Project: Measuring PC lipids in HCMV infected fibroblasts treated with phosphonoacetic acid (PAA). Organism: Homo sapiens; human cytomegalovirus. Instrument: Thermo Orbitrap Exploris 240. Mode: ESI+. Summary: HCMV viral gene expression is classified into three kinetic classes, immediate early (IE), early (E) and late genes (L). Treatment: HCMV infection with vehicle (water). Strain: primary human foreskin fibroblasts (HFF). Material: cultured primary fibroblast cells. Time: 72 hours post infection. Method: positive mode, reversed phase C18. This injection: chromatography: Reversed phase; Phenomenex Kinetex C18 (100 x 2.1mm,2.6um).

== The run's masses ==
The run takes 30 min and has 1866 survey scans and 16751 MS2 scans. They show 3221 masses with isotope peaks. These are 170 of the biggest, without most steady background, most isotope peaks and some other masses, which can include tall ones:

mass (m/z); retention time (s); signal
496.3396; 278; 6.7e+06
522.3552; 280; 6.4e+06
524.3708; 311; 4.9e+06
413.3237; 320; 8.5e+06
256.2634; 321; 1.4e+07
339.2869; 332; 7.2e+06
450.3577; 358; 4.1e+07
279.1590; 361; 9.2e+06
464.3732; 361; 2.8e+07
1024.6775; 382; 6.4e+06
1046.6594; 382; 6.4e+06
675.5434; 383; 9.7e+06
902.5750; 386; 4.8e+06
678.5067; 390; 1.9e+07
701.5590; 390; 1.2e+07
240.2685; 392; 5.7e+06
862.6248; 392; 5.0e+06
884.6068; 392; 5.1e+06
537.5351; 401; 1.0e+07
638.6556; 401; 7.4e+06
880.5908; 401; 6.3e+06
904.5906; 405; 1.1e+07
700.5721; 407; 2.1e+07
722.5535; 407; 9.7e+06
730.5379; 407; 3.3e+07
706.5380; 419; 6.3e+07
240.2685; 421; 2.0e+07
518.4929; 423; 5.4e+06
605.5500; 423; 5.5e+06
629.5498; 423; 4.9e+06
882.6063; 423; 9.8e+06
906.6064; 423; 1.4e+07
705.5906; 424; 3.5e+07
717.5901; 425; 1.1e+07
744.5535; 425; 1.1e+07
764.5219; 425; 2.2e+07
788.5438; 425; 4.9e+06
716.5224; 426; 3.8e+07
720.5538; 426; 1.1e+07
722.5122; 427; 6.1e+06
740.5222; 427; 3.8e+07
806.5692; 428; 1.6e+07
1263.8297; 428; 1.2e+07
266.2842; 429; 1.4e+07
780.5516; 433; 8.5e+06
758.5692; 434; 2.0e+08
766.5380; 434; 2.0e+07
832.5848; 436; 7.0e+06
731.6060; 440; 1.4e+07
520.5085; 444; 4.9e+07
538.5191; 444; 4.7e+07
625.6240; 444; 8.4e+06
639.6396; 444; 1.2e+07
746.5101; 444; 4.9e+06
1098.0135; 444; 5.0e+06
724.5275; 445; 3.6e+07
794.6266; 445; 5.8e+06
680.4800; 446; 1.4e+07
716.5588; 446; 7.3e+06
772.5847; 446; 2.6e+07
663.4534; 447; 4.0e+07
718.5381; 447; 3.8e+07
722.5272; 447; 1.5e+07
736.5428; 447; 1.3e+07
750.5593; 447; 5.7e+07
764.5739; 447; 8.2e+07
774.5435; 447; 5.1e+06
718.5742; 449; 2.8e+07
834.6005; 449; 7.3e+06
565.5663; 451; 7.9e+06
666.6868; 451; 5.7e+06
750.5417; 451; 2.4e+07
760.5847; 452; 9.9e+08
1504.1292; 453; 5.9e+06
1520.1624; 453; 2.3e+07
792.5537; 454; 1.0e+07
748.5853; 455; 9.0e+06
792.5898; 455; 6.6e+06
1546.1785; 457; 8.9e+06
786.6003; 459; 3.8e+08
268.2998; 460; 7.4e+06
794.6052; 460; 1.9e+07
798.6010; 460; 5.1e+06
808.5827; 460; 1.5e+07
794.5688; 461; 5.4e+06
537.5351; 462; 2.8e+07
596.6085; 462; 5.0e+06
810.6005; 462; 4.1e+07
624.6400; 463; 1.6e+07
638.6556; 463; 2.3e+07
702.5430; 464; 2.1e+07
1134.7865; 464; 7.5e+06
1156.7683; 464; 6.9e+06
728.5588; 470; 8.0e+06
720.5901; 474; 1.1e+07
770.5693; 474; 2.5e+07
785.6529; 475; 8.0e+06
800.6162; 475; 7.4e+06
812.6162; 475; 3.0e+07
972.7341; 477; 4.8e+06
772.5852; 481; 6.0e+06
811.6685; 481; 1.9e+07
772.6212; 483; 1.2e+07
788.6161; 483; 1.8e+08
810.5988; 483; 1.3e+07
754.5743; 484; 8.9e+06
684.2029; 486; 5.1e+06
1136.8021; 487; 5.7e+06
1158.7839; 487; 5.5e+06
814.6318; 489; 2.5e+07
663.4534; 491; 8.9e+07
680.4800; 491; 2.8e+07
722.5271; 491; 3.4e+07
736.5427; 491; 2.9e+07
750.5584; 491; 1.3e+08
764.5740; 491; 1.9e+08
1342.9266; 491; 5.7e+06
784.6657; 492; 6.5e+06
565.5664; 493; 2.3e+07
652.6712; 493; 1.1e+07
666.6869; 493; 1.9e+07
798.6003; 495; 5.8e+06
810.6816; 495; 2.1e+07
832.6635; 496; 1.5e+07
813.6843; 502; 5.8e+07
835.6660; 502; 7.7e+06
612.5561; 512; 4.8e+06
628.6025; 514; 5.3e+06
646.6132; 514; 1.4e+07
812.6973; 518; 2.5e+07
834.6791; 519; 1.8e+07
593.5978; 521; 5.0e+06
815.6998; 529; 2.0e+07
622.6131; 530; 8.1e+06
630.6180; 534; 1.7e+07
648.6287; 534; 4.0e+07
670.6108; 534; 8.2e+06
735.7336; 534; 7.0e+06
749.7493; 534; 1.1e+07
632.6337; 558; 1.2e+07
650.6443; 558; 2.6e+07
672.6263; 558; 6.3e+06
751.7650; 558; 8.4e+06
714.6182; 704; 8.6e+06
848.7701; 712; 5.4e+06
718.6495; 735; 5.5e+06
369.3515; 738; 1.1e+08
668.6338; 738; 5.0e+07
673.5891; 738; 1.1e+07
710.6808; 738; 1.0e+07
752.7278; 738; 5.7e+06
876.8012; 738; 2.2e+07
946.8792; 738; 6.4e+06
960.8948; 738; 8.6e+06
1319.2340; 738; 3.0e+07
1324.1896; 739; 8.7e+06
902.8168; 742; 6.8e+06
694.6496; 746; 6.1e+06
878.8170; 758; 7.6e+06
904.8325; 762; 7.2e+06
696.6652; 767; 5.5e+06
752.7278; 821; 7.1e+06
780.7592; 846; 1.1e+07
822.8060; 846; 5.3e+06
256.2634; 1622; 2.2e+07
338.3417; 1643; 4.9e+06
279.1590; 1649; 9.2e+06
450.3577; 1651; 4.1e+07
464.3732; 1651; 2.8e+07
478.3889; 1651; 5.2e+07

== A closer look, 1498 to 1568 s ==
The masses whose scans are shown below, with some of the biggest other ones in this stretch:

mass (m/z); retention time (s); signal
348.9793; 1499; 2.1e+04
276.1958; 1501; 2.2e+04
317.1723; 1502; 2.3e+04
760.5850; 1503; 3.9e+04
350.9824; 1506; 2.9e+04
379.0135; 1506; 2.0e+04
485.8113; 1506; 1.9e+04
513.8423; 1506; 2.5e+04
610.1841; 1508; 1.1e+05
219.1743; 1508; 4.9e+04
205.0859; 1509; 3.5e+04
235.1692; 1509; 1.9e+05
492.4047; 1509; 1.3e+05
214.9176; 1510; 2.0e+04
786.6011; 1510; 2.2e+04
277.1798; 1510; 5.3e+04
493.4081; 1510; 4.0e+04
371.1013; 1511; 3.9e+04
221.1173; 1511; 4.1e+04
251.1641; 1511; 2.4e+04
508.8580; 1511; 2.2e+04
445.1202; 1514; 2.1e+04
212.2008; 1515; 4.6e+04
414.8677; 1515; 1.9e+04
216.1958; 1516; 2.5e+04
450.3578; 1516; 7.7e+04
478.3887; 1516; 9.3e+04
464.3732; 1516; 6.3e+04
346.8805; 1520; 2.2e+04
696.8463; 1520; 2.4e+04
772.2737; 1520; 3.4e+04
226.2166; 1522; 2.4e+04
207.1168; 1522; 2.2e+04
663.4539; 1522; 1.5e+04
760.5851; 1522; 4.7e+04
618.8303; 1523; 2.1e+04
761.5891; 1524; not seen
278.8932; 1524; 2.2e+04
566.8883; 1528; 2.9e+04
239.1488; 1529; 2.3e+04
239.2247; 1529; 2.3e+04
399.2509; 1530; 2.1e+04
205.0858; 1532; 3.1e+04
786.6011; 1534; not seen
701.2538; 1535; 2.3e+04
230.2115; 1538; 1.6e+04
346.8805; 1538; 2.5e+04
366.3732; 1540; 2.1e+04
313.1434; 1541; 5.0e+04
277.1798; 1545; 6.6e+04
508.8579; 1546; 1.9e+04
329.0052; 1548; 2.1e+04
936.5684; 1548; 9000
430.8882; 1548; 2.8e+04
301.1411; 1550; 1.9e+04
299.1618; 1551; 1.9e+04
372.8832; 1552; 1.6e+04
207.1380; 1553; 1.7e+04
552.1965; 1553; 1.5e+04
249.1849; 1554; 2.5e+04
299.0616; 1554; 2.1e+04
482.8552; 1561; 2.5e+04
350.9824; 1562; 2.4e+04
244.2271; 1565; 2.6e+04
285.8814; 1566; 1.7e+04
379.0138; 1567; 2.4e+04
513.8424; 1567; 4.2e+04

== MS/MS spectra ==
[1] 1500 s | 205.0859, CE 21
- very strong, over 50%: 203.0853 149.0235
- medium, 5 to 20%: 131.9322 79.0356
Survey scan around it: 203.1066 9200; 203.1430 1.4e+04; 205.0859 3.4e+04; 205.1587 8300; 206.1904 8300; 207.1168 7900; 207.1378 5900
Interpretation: Tentative composition C12H13O3+.

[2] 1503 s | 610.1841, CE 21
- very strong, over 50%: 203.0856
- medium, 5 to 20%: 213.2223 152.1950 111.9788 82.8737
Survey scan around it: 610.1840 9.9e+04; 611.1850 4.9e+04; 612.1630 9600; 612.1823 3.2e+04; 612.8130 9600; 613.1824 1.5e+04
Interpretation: Reads as siloxane background ion. This scan alone may not settle the call.

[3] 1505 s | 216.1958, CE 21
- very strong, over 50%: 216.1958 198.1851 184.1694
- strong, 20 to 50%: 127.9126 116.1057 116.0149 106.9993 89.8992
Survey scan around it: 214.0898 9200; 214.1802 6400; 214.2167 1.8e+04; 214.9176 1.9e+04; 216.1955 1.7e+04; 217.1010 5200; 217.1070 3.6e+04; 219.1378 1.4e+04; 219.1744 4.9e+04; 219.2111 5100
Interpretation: Ion formula C12H26NO2+; adduct and structure open.
Fragment ions:
- 184.1694 = C11H22NO+ (loss of CH4O)
- 198.1851 = C12H24NO+ (loss of H2O)
- 216.1958 = precursor

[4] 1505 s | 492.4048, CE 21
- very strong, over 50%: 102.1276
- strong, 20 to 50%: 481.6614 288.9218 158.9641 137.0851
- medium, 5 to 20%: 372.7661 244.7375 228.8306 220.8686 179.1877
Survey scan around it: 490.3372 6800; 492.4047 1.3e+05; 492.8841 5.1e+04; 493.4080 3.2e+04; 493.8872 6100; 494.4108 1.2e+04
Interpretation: Tentative composition C30H54NO4+. This scan alone may not settle the call. Some main peaks are unassigned, so the spectrum may be mixed.

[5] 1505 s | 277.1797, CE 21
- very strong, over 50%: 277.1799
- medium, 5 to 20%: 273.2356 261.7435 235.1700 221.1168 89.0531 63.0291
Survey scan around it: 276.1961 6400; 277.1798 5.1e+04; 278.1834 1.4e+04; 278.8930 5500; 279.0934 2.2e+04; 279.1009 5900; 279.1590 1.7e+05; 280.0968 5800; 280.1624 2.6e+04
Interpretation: Tentative composition C17H25O3+.

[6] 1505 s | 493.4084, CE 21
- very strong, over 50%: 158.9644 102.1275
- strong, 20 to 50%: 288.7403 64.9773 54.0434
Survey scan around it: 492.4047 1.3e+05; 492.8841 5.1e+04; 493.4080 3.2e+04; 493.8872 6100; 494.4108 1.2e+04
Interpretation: Tentative composition C30H54NO4+. The selected precursor is its M+1 isotope peak. The spectrum may be mixed.

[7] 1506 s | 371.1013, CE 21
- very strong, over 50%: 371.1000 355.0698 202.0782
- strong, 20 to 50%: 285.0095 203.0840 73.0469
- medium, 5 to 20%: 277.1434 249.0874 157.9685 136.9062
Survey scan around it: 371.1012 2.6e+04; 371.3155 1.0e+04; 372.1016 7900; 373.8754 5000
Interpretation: Reads as siloxane background ion. This scan alone may not settle the call.

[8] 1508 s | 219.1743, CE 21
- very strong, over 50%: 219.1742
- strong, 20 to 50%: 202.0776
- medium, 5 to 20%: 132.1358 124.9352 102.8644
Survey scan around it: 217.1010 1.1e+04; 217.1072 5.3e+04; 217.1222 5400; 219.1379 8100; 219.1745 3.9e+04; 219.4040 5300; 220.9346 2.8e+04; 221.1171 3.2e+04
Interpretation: Tentative composition C15H23O+. This scan alone may not settle the call.

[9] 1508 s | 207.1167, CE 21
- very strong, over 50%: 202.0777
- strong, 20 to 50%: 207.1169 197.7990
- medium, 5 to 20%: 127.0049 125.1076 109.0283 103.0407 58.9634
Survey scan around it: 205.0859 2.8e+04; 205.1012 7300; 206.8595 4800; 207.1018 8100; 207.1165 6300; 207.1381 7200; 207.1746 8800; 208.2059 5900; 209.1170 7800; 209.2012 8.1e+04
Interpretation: Unassigned. The spectrum may be mixed.

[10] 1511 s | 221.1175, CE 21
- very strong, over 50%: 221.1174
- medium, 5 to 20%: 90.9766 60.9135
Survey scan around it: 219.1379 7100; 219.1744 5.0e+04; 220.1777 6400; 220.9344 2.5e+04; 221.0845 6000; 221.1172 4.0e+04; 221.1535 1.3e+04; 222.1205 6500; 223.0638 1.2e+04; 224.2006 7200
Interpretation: Tentative composition C13H17O3+. May be an in-source fragment. The spectrum may be mixed.

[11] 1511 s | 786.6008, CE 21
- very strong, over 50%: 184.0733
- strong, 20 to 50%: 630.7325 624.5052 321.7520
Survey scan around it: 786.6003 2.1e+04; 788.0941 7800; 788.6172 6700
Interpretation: Ion formula C44H85NO8P+; adduct and structure open. Class: Glycerophospholipids.
Fragment ions:
- 184.0733 = C5H15NO4P+

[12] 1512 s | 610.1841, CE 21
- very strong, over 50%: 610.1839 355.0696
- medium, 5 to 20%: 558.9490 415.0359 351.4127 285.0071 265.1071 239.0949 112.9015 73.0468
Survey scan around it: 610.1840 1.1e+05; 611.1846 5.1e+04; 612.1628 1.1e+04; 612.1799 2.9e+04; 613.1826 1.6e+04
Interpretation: Reads as siloxane background ion. This scan alone may not settle the call.

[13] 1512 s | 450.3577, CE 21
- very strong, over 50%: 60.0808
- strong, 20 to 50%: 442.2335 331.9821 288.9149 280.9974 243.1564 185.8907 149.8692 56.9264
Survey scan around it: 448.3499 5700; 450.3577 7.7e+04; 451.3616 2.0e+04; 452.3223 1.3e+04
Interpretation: Tentative composition C27H48NO4+. Some main peaks are unassigned, so the spectrum may be mixed.

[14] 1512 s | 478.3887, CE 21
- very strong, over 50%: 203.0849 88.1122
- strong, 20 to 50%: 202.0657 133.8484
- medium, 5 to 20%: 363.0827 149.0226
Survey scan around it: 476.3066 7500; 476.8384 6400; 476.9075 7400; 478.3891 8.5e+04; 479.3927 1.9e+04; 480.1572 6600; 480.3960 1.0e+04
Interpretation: Ion formula C29H52NO4+; adduct and structure open. This scan alone may not settle the call.

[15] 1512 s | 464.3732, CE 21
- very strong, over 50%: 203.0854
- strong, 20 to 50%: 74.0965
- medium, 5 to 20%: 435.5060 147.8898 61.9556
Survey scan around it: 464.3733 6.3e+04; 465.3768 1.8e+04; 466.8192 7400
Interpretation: Ion formula C28H50NO4+; adduct and structure open.

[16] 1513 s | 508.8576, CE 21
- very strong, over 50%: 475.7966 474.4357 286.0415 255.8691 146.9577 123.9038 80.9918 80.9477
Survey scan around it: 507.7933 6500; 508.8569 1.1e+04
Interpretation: Reads as inorganic or metal-containing ion.

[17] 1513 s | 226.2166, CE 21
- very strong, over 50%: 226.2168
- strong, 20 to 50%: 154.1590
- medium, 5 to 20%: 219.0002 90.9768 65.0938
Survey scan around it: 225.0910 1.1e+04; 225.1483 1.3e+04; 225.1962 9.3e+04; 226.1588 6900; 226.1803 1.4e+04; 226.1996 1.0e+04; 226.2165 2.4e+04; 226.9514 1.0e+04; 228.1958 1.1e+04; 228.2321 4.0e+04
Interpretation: Ion formula C14H28NO+; adduct and structure open. This scan alone may not settle the call. The spectrum may be mixed.

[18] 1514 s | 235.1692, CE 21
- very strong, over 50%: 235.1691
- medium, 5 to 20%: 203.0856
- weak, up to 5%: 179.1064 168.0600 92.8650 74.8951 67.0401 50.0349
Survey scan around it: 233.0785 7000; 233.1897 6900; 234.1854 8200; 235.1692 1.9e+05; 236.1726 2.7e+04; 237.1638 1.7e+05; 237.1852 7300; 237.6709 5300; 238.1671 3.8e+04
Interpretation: Tentative composition C15H23O2+. This scan alone may not settle the call.

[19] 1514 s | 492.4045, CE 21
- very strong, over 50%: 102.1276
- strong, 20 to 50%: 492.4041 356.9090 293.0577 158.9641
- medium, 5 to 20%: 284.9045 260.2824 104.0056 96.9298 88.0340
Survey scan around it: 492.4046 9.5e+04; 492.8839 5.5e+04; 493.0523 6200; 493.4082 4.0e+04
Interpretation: Tentative composition C30H54NO4+. This scan alone may not settle the call. Some main peaks are unassigned, so the spectrum may be mixed.

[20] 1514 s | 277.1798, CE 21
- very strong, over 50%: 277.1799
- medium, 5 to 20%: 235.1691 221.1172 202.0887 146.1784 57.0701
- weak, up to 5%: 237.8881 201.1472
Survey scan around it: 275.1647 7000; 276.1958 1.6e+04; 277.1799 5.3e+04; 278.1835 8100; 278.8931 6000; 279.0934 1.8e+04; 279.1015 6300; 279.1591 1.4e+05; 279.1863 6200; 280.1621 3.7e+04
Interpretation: Tentative composition C17H25O3+.

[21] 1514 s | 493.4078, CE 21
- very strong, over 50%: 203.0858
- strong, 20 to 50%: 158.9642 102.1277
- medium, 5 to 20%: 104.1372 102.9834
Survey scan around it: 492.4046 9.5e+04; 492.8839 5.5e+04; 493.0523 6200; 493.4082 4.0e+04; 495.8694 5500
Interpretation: Tentative composition C30H54NO4+. The selected precursor is its M+1 isotope peak. The spectrum may be mixed.

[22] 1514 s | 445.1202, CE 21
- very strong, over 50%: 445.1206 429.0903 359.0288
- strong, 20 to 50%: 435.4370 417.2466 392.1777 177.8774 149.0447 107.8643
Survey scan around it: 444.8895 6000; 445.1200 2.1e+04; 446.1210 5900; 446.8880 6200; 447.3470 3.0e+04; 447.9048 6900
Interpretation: Reads as siloxane background ion. This scan alone may not settle the call.

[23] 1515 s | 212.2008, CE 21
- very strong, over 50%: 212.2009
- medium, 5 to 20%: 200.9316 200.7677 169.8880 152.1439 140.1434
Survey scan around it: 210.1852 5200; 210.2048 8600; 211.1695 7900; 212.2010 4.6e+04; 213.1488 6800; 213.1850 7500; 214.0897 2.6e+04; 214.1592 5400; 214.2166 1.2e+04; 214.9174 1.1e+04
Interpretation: Likely formula C13H25NO ([M+H]+, ion C13H26NO+).
Fragment ions:
- 140.1434 = C9H18N+ (loss of C4H8O)
- 152.1439 = C10H18N+ (loss of C3H8O)
- 212.2009 = precursor

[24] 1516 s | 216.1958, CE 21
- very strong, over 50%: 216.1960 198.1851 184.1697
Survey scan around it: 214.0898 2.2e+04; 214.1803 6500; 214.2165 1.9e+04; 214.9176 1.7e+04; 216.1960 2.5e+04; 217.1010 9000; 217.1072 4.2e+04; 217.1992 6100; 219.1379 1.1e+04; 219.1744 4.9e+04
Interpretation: Likely formula C12H25NO2 ([M+H]+, ion C12H26NO2+).
Fragment ions:
- 184.1697 = C11H22NO+ (loss of CH4O)
- 198.1851 = C12H24NO+ (loss of H2O)
- 216.1960 = precursor

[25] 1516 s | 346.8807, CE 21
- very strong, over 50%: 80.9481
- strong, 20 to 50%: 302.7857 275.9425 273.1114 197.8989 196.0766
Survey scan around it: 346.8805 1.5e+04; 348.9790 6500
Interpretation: Reads as inorganic or metal-containing ion.

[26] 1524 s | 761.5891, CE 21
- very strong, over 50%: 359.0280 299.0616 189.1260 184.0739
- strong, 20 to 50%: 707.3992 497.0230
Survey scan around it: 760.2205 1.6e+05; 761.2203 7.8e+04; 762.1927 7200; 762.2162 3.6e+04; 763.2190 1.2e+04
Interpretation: Tentative composition C42H83NO8P+. The selected precursor is its M+1 isotope peak.

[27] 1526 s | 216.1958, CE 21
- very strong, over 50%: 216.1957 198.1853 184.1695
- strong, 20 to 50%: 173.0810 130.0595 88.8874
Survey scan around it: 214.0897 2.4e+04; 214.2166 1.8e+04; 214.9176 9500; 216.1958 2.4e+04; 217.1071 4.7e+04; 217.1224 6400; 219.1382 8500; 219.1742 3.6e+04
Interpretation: Ion formula C12H26NO2+; adduct and structure open.
Fragment ions:
- 184.1695 = C11H22NO+ (loss of CH4O)
- 198.1853 = C12H24NO+ (loss of H2O)
- 216.1957 = precursor

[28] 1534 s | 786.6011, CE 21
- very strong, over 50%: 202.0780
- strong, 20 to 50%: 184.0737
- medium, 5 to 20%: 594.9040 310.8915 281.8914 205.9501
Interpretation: Tentative composition C44H85NO8P+. Class: Glycerophospholipids.
Fragment ions:
- 184.0737 = C5H15NO4P+

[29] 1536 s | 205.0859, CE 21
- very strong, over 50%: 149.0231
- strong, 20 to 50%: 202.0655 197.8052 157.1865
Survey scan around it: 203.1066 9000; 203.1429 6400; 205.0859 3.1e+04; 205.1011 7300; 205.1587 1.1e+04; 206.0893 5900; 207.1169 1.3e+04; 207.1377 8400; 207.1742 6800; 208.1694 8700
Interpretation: Ion formula C12H13O3+; adduct and structure open.
Fragment ions:
- 149.0231 = C8H5O3+ (loss of C4H8)
Ranked candidates for C12H14O4 [M+H-H2O]+:
- Monobutyl phthalate, CCCCOC(=O)c1ccccc1C(=O)O, p=0.11
- none of these, p=0.89

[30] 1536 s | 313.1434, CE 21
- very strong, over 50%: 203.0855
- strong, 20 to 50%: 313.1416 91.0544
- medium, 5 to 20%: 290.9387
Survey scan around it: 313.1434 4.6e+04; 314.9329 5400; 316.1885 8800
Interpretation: Ion formula C19H21O4+; adduct and structure open.
Fragment ions:
- 91.0544 = C7H7+
- 203.0855 = C16H11+
- 313.1416 = precursor

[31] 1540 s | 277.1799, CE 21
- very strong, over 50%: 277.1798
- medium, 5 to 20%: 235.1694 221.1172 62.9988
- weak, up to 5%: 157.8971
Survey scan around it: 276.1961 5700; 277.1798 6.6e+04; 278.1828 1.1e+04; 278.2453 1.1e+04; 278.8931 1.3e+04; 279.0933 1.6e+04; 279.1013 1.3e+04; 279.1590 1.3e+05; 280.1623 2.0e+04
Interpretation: Ion formula C17H25O3+; adduct and structure open.
Fragment ions:
- 221.1172 = C13H17O3+ (loss of C4H8)
- 235.1694 = C15H23O2+ (loss of C2H2O)
- 277.1798 = precursor

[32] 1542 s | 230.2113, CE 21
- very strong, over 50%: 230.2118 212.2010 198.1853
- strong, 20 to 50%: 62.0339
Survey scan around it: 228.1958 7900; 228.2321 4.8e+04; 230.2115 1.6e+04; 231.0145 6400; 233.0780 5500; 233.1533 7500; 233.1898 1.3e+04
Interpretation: Ion formula C13H28NO2+; adduct and structure open.
Fragment ions:
- 198.1853 = C12H24NO+ (loss of CH4O)
- 212.2010 = C13H26NO+ (loss of H2O)
- 230.2118 = precursor

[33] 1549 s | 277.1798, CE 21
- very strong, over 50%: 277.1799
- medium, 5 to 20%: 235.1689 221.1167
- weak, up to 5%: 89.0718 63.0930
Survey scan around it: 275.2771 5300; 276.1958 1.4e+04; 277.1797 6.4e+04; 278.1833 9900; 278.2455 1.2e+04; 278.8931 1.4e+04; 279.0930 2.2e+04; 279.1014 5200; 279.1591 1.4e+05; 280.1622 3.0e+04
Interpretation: Ion formula C17H25O3+; adduct and structure open.
Fragment ions:
- 221.1167 = C13H17O3+ (loss of C4H8)
- 235.1689 = C15H23O2+ (loss of C2H2O)
- 277.1799 = precursor
Ranked candidates for C17H24O3 [M+H]+:
- COc1c2c(cc3c1OC(C)(C)CC3)OC(C)(C)CC2, p=0.07
- COc1cc(CC=C(C)C)c(O)c2c1CCC(C)(C)O2, p=0.04
- none of these, p=0.89

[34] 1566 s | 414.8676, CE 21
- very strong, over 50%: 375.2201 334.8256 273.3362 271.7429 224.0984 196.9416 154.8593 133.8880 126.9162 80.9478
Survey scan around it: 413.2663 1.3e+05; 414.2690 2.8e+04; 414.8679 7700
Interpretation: Reads as inorganic or metal-containing ion. The spectrum may be mixed.

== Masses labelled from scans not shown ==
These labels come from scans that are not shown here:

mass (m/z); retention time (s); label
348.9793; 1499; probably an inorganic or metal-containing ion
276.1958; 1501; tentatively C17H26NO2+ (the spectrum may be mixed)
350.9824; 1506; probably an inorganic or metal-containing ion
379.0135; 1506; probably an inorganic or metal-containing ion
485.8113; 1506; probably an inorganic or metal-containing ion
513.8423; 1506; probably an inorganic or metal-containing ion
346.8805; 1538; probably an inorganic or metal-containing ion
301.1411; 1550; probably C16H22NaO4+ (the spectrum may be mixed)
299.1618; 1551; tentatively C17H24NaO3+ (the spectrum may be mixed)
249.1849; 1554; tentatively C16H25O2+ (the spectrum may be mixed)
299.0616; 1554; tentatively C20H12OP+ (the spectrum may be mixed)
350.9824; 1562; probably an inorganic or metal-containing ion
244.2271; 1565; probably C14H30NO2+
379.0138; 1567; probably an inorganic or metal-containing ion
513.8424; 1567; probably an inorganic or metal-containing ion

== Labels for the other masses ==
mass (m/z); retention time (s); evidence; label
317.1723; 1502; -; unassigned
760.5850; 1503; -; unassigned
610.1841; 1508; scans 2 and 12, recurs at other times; probably a siloxane background ion (perhaps background, or a peak's tail)
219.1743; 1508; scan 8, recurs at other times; tentatively C15H23O+ (perhaps background, or a peak's tail)
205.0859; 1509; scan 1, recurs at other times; tentatively C12H13O3+ (perhaps background, or a peak's tail)
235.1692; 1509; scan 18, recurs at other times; tentatively C15H23O2+ (perhaps background, or a peak's tail)
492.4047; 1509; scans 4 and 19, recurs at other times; tentatively C30H54NO4+ (the spectrum may be mixed) (perhaps background, or a peak's tail)
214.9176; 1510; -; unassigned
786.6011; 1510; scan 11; C44H85NO8P+
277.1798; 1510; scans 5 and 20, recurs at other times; tentatively C17H25O3+ (perhaps background, or a peak's tail)
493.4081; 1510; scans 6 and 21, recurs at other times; perhaps an isotope peak of C30H54NO4+ (perhaps background, or a peak's tail)
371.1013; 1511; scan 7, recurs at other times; probably a siloxane background ion (perhaps background, or a peak's tail)
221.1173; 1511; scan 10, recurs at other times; tentatively C13H17O3+ (the spectrum may be mixed) (perhaps background, or a peak's tail)
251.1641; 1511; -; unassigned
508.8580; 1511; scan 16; probably an inorganic or metal-containing ion
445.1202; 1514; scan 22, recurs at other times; probably a siloxane background ion (perhaps background, or a peak's tail)
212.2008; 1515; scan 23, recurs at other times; probably C13H25NO [M+H]+ (perhaps background, or a peak's tail)
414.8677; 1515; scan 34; probably an inorganic or metal-containing ion
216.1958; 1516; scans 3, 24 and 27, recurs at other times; probably C12H25NO2 [M+H]+ (perhaps background, or a peak's tail)
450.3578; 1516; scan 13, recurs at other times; tentatively C27H48NO4+ (the spectrum may be mixed) (perhaps background, or a peak's tail)
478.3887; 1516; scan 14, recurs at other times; probably C29H52NO4+ (perhaps background, or a peak's tail)
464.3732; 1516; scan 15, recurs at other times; probably C28H50NO4+ (perhaps background, or a peak's tail)
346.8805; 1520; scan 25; probably an inorganic or metal-containing ion
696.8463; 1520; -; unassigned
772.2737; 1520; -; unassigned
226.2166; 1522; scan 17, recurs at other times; probably C14H28NO+ (the spectrum may be mixed) (perhaps background, or a peak's tail)
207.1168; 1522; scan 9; unassigned
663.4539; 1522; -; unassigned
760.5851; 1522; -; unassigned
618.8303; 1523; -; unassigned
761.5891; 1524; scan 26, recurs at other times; perhaps an isotope peak of C42H83NO8P+ (not in the survey scan, so doubtful) (perhaps background, or a peak's tail)
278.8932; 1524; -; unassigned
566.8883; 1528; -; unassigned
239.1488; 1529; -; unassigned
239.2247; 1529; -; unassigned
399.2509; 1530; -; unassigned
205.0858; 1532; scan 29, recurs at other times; C12H13O3+ (perhaps background, or a peak's tail)
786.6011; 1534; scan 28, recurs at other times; tentatively C44H85NO8P+ (not in the survey scan, so doubtful) (perhaps background, or a peak's tail)
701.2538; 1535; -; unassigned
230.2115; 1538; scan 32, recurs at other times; C13H28NO2+ (perhaps background, or a peak's tail)
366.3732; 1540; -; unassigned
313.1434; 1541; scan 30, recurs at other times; C19H21O4+ (perhaps background, or a peak's tail)
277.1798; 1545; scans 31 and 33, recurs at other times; C17H25O3+ (perhaps background, or a peak's tail)
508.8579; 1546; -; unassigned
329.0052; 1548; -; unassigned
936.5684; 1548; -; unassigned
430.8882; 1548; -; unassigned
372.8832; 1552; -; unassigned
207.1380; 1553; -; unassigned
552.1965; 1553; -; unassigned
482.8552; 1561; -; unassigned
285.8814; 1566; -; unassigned